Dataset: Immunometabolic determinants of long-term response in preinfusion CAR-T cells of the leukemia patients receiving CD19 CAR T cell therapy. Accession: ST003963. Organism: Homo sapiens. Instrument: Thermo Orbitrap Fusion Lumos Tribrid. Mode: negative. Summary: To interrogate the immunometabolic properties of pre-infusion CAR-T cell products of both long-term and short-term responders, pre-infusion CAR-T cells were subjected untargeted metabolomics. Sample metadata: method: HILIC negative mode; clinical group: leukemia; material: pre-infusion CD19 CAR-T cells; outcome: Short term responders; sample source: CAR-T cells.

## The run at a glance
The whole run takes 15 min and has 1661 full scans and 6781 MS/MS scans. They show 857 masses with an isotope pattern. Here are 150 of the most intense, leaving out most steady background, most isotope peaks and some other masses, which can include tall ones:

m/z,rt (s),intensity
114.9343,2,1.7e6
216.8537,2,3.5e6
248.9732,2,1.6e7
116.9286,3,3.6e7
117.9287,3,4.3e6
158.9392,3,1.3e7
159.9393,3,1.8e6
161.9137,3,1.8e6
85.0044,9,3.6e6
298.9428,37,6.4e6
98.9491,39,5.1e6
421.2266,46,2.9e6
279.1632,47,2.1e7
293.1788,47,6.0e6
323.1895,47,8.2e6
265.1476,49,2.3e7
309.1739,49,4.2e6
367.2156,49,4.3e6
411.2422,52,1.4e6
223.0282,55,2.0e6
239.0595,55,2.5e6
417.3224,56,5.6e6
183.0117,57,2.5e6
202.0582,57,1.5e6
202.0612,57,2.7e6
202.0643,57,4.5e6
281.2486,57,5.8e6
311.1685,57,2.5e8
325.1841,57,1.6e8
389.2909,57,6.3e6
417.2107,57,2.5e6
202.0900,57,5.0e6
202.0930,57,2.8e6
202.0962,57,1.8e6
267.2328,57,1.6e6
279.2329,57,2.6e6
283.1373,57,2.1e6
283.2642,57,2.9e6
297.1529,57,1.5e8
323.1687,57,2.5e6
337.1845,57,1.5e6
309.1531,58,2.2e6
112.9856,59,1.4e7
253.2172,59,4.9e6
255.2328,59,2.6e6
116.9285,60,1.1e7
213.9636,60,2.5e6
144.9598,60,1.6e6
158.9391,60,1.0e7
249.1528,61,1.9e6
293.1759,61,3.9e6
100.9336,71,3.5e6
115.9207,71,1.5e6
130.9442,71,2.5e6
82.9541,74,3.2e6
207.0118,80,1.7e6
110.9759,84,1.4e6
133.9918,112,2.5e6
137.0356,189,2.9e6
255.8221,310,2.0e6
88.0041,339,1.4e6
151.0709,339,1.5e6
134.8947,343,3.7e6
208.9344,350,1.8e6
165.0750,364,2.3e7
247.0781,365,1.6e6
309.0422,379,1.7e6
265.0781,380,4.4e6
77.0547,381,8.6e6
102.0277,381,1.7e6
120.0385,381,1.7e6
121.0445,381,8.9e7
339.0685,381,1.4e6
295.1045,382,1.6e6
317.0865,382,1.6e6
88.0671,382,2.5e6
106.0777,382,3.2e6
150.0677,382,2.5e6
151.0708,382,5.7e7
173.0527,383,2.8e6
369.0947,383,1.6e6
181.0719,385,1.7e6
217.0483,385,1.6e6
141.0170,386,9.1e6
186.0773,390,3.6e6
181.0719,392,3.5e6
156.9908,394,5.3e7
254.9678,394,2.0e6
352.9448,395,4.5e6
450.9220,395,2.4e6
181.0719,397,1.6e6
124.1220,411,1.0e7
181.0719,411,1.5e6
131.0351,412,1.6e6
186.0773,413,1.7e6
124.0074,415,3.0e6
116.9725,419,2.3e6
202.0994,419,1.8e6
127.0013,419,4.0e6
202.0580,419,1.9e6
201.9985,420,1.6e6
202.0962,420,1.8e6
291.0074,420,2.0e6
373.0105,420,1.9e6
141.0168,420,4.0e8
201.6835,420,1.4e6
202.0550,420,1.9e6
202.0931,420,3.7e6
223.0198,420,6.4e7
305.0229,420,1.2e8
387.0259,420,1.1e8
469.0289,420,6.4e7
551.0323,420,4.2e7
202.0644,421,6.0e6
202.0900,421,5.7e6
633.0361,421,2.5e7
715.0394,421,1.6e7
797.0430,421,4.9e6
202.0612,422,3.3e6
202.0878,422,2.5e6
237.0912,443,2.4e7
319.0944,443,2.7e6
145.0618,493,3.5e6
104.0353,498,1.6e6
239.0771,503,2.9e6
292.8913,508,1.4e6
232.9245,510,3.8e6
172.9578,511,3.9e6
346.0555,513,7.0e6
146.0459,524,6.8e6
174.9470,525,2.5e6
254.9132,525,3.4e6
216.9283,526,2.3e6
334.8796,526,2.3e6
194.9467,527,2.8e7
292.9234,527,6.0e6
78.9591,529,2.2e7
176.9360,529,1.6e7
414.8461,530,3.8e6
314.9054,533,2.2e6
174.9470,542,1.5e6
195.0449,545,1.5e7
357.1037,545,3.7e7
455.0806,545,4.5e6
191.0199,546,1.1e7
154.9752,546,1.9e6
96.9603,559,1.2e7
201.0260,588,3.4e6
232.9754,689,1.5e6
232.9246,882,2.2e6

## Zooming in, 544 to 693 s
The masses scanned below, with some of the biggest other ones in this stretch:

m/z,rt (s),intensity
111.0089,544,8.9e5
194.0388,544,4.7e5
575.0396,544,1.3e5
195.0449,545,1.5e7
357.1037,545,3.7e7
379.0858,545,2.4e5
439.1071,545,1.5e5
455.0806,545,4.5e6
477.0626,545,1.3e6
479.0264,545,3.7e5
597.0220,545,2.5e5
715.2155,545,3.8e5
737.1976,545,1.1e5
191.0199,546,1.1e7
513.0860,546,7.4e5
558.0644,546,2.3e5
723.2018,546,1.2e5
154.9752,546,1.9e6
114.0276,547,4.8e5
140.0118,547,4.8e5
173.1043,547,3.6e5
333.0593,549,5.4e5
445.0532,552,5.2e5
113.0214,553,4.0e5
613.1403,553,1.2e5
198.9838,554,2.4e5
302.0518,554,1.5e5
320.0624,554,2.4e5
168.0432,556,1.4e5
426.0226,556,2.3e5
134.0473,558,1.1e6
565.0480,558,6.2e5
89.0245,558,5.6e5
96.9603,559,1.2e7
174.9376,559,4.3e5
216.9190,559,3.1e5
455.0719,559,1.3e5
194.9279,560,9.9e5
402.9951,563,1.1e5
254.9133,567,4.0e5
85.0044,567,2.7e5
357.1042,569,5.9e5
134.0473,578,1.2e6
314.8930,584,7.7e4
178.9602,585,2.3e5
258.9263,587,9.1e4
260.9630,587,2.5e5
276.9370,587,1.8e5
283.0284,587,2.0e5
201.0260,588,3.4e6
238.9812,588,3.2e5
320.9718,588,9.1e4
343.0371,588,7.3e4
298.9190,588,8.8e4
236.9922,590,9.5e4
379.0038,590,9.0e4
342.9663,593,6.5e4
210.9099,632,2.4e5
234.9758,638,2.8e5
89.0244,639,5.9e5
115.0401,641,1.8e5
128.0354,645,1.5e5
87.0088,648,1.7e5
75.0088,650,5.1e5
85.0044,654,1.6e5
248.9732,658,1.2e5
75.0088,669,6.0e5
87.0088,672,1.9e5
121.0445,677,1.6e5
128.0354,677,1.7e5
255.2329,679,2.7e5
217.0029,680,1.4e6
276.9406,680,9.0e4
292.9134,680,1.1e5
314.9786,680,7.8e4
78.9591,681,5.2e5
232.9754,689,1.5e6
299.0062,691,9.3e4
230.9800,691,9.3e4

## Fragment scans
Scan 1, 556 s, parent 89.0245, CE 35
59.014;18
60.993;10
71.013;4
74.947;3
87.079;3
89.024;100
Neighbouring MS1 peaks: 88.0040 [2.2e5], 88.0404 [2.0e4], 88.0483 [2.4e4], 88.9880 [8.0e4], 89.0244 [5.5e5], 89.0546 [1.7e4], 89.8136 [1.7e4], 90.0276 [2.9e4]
The ion is C3H5O3-. Class: Organooxygen compounds.

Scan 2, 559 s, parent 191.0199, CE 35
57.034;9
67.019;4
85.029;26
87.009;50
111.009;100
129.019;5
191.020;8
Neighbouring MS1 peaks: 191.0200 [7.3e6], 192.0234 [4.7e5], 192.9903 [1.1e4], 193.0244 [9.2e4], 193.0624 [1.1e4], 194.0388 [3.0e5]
[M-H]- of Citric acid (C6H8O7); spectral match. O=C(O)CC(O)(CC(=O)O)C(=O)O

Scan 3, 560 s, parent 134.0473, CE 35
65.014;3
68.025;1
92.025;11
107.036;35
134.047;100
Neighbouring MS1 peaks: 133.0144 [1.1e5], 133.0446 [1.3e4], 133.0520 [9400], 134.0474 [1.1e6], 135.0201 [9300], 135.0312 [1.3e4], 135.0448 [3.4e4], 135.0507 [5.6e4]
Adenine, C5H5N5, [M-H]-, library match (level 2). SMILES Nc1ncnc2[nH]cnc12

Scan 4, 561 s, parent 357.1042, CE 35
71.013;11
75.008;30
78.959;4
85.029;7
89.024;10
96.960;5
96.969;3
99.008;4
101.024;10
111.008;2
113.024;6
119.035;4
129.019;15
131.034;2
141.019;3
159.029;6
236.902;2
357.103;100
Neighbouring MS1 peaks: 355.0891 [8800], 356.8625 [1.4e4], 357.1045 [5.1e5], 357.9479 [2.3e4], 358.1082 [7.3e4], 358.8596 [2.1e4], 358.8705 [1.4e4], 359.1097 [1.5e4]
[M-H]- of Lactobionic acid (C12H22O12); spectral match. OC(C(O)C(=O)O)C(OC1OC(CO)C(O)C(O)C1O)C(O)CO Regioisomers cannot be ruled out by MS2.

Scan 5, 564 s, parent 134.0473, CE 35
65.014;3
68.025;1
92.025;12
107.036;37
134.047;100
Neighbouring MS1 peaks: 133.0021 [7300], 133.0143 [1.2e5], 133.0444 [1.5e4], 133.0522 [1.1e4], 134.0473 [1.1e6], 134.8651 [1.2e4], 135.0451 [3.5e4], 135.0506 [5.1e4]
Neutral formula C5H5N5 ([M-H]-); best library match Adenine, SMILES n1cnc(N)c2nc[nH]c12.

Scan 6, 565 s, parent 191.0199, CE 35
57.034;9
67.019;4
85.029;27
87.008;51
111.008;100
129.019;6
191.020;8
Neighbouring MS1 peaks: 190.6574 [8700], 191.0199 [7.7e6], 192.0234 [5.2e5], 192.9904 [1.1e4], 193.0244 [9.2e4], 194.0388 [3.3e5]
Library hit: Citric acid; C6H8O7; [M-H]-; O=C(O)CC(O)(CC(=O)O)C(=O)O.

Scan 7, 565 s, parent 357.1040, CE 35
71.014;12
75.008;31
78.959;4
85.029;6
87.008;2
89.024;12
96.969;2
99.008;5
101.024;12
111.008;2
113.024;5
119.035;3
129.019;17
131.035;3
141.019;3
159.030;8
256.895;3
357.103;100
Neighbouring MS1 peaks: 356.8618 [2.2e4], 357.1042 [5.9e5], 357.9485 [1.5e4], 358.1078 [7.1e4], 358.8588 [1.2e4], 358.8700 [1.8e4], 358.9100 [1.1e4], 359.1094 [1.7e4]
[M-H]- of Lactobionic acid (C12H22O12); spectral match. O=C(O)C(O)C(O)C(OC1OC(CO)C(O)C(O)C1O)C(O)CO Isomers are not excluded.

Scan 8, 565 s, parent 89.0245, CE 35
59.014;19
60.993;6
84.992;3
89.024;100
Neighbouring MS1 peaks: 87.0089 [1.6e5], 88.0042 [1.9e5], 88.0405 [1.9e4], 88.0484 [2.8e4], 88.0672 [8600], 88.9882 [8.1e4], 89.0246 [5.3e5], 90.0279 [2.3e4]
C3H5O3-; most likely C3H6O3 as [M-H]-. No structure assigned.
Structure candidates for C3H6O3 [M-H]-, most likely first:
  oxetane-2,2-diol, OC1(O)CCO1, p=0.28
  3-(hydroxymethyl)oxiran-2-ol, OCC1OC1O, p=0.09
  3-hydroxypropionic acid, O=C(O)CCO, p=0.09
  Methoxyacetic acid, COCC(=O)O, p=0.06
  other, p=0.48

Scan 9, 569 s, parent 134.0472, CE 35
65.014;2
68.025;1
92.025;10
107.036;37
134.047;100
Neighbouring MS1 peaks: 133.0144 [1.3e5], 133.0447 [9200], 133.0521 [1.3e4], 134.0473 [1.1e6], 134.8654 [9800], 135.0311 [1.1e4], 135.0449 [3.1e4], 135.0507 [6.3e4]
Adenine, Nc1nc[nH]c2ncnc1-2; C5H5N5, [M-H]-. No standard was run.
Structure candidates for C5H5N5 [M-H]-, most likely first:
  Adenine, Nc1nc[nH]c2ncnc1-2, p=0.95
  other, p=0.05

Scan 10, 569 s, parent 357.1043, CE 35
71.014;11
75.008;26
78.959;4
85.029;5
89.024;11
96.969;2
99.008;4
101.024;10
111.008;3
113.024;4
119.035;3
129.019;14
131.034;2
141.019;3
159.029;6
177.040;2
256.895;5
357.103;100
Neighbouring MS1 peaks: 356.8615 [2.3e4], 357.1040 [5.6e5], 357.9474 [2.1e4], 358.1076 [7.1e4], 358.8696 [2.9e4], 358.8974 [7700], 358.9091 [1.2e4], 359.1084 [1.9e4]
Lactobionic acid, C12H22O12, [M-H]-, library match (level 2). SMILES O=C(O)C(O)C(O)C(OC1OC(CO)C(O)C(O)C1O)C(O)CO Isomers are not excluded. Class: Lipids and lipid-like molecules / Fatty Acyls.

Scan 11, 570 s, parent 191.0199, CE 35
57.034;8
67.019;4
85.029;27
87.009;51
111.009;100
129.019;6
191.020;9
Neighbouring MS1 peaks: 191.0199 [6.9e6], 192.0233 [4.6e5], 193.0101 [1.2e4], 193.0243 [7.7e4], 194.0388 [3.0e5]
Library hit: Citric acid; C6H8O7; [M-H]-; O=C(O)CC(O)(CC(=O)O)C(=O)O. Belongs to Carboxylic acids and derivatives.

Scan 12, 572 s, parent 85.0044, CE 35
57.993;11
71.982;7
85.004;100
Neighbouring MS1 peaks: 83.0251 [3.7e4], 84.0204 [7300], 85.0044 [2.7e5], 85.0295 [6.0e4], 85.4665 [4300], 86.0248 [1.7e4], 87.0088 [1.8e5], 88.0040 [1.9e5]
C2HN2O2-; most likely C2H2N2O2 as [M-H]-. No structure assigned.

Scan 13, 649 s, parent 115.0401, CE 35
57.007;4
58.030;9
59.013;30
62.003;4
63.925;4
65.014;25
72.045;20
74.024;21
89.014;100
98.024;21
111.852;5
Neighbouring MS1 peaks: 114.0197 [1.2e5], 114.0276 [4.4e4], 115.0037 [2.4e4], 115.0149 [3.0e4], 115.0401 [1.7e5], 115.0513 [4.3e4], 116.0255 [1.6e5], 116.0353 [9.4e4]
Tentative composition C5H7O3-. Some main peaks are unassigned, so the spectrum may be mixed.

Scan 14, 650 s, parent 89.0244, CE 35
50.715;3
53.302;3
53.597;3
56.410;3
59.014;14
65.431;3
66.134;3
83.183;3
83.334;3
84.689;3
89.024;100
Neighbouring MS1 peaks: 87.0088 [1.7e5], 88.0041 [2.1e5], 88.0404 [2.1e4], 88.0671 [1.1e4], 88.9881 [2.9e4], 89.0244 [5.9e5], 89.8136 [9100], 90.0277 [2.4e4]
Precursor loses CH2O to 59.014. The ion is C3H5O3-. A better scan would help confirm this.

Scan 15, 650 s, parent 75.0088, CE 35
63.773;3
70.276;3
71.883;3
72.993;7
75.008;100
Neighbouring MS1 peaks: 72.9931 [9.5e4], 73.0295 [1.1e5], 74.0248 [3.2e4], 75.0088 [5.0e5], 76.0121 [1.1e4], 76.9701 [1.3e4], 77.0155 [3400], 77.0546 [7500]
The ion is C2H3O3-. A better scan would help confirm this.

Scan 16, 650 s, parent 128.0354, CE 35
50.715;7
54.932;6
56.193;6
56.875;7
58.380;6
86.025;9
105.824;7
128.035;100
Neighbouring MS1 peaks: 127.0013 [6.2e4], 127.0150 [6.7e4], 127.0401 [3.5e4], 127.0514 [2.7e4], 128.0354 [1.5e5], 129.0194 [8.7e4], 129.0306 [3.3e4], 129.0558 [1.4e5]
Precursor loses C2H2O to 86.025. The ion is C5H6NO3-. A better scan would help confirm this.

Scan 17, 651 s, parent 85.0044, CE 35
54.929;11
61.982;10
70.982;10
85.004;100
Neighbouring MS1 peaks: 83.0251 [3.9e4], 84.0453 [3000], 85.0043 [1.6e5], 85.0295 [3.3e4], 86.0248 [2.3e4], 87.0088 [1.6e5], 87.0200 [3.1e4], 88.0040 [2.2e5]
Tentative composition C2HN2O2-.

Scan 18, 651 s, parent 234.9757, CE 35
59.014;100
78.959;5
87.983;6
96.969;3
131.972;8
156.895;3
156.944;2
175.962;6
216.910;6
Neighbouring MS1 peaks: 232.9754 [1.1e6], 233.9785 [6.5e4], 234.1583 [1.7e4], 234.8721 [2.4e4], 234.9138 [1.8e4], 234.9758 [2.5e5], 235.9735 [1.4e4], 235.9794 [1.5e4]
Low-mass fragments fit 59.014 C2H3O2-. Ranked ion formulas (unconfirmed): C6H4ClN2O6- 0.24.

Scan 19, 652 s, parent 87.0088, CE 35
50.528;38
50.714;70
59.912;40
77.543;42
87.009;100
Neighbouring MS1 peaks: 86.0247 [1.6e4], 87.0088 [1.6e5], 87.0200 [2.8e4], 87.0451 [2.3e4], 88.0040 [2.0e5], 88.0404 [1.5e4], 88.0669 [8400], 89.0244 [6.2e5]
The ion is C3H3O3-. A better scan would help confirm this. Some main peaks are unassigned, so the spectrum may be mixed.

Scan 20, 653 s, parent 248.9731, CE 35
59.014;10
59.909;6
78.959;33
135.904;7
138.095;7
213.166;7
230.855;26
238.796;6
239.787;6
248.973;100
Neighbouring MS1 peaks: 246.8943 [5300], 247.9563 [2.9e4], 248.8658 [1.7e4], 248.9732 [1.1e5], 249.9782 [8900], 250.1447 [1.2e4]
Reads as iron adduct ion (FeC3H13O7S-). A better scan would help confirm this.

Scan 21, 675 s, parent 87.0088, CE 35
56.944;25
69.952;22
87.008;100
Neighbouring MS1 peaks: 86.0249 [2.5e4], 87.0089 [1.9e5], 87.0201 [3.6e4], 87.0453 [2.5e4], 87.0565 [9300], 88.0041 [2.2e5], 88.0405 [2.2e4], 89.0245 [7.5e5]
The ion is C3H3O3-. A better scan would help confirm this.

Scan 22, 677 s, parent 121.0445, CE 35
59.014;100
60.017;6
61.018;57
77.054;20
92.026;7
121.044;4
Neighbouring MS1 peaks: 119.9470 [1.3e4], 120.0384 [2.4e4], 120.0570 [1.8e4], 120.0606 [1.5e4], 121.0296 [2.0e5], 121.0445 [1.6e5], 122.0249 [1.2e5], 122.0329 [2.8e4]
Not annotated. The spectrum may be mixed.

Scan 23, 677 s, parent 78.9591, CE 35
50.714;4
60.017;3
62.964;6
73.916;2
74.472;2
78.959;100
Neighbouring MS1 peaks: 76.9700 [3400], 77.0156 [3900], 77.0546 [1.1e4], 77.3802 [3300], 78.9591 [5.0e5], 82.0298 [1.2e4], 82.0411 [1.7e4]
Tentative composition CClO2-.

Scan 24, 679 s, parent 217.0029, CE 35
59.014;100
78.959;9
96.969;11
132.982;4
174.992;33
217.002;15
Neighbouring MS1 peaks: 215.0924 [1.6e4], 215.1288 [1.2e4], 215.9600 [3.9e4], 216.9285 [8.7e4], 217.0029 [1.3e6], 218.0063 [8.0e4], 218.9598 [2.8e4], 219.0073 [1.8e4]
Precursor loses C2H2O to 174.992. Low-mass fragments fit 59.014 C2H3O2-.

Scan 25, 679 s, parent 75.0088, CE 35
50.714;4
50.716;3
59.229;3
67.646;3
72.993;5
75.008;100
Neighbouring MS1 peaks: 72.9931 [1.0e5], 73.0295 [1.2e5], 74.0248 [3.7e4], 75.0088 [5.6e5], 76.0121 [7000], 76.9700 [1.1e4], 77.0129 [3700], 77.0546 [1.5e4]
The ion is C2H3O3-. A better scan would help confirm this.

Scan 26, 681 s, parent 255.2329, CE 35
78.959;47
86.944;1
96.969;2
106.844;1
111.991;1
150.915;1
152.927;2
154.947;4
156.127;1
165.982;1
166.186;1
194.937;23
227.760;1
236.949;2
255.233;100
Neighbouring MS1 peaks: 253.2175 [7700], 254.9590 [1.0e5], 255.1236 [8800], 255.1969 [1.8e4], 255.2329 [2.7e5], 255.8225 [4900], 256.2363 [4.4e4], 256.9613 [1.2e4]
The ion is C16H31O2-.

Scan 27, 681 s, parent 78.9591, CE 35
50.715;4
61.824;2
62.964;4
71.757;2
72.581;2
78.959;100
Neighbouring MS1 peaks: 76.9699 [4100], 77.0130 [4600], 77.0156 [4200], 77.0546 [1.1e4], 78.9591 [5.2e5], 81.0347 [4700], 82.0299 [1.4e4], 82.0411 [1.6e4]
Tentative composition CClO2-. A better scan would help confirm this.

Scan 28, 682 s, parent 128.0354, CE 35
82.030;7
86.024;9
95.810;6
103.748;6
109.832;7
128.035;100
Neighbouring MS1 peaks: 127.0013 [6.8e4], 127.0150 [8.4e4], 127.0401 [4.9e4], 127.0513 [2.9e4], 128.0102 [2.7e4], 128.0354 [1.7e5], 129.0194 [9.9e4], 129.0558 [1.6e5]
Precursor loses C2H2O to 86.024, CH2O2 to 82.030. The ion is C5H6NO3-. A better scan would help confirm this.

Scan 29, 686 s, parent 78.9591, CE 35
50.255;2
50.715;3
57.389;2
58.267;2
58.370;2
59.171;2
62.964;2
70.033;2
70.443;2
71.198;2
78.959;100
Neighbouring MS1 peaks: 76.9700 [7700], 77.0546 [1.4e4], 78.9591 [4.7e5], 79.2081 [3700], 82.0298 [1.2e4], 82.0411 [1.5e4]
Tentative composition CClO2-. A better scan would help confirm this.

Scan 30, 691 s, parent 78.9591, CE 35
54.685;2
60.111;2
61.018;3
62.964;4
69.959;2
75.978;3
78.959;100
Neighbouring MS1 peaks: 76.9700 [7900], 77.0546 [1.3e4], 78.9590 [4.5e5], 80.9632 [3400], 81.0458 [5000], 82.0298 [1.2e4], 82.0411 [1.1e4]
Tentative composition CClO2-.

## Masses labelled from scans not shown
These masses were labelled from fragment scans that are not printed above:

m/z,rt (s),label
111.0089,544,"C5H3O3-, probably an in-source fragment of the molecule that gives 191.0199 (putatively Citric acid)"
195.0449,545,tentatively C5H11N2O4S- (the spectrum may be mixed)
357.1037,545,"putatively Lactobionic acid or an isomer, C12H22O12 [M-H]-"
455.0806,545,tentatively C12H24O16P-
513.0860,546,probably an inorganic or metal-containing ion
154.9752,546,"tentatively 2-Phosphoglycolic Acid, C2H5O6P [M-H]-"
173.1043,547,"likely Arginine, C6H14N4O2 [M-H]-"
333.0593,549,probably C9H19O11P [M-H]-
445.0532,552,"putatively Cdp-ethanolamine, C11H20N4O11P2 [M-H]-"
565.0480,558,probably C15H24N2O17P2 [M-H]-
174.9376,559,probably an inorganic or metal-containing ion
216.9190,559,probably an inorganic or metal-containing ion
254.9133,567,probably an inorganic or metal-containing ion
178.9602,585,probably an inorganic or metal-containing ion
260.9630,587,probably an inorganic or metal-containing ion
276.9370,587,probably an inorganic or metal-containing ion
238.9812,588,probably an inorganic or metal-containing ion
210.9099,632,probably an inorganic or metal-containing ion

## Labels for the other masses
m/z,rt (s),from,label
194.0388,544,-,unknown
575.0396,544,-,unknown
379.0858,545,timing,probably [M+Na-2H]- of the molecule that gives 357.1037 (putatively Lactobionic acid or an isomer)
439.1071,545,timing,probably [M-H+CH3COONa]- of the molecule that gives 357.1037 (putatively Lactobionic acid or an isomer)
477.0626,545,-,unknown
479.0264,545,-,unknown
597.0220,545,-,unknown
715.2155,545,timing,probably [2M-H]- of the molecule that gives 357.1037 (putatively Lactobionic acid or an isomer)
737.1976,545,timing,probably [2M+Na-2H]- of the molecule that gives 357.1037 (putatively Lactobionic acid or an isomer)
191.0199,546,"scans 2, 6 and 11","putatively Citric acid, C6H8O7 [M-H]-"
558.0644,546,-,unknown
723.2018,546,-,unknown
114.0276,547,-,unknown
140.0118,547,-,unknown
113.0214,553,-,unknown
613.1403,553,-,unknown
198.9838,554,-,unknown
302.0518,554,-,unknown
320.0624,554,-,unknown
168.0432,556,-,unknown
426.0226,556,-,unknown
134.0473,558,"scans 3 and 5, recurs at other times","putatively Adenine, C5H5N5 [M-H]- (perhaps background, or a peak's tail)"
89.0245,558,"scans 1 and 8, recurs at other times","probably C3H6O3 [M-H]- (perhaps background, or a peak's tail)"
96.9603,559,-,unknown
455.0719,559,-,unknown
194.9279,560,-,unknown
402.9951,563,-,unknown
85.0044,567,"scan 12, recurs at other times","probably C2H2N2O2 [M-H]- (perhaps background, or a peak's tail)"
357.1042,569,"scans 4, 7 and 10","putatively Lactobionic acid or an isomer, C12H22O12 [M-H]-"
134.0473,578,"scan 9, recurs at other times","Adenine, C5H5N5 [M-H]- (perhaps background, or a peak's tail)"
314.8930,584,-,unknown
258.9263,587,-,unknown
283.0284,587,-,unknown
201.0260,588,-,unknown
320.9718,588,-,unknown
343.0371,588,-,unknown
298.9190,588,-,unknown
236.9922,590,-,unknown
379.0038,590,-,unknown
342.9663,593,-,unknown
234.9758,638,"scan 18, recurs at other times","unknown (perhaps background, or a peak's tail)"
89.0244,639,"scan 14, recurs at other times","probably C3H5O3- (perhaps background, or a peak's tail)"
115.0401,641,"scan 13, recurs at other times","tentatively C5H7O3- (the spectrum may be mixed) (perhaps background, or a peak's tail)"
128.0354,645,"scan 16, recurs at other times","probably C5H6NO3- (perhaps background, or a peak's tail)"
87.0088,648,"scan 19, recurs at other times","probably C3H3O3- (the spectrum may be mixed) (perhaps background, or a peak's tail)"
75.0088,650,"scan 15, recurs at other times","probably C2H3O3- (perhaps background, or a peak's tail)"
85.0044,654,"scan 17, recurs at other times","tentatively C2HN2O2- (perhaps background, or a peak's tail)"
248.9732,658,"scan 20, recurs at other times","probably an iron adduct ion (perhaps background, or a peak's tail)"
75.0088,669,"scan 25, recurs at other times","probably C2H3O3- (perhaps background, or a peak's tail)"
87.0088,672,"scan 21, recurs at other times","probably C3H3O3- (perhaps background, or a peak's tail)"
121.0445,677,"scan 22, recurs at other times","unknown (perhaps background, or a peak's tail)"
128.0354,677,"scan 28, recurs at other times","probably C5H6NO3- (perhaps background, or a peak's tail)"
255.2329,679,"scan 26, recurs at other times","probably C16H31O2- (perhaps background, or a peak's tail)"
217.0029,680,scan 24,unknown
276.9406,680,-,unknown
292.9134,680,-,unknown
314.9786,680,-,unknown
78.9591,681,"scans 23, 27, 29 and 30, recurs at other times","tentatively CClO2- (perhaps background, or a peak's tail)"
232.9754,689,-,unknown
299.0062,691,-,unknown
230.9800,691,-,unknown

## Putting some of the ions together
- At 545 s, 5 masses probably come from one molecule, putatively Lactobionic acid or an isomer (C12H22O12): 357.1037 [M-H]-, 379.0858 [M+Na-2H]-, 439.1071 [M-H+CH3COONa]-, 715.2155 [2M-H]- and 737.1976 [2M+Na-2H]-.
- At 546 s, 2 masses probably come from one molecule, putatively Citric acid (C6H8O7): 191.0199 [M-H]- and 111.0089 fragment.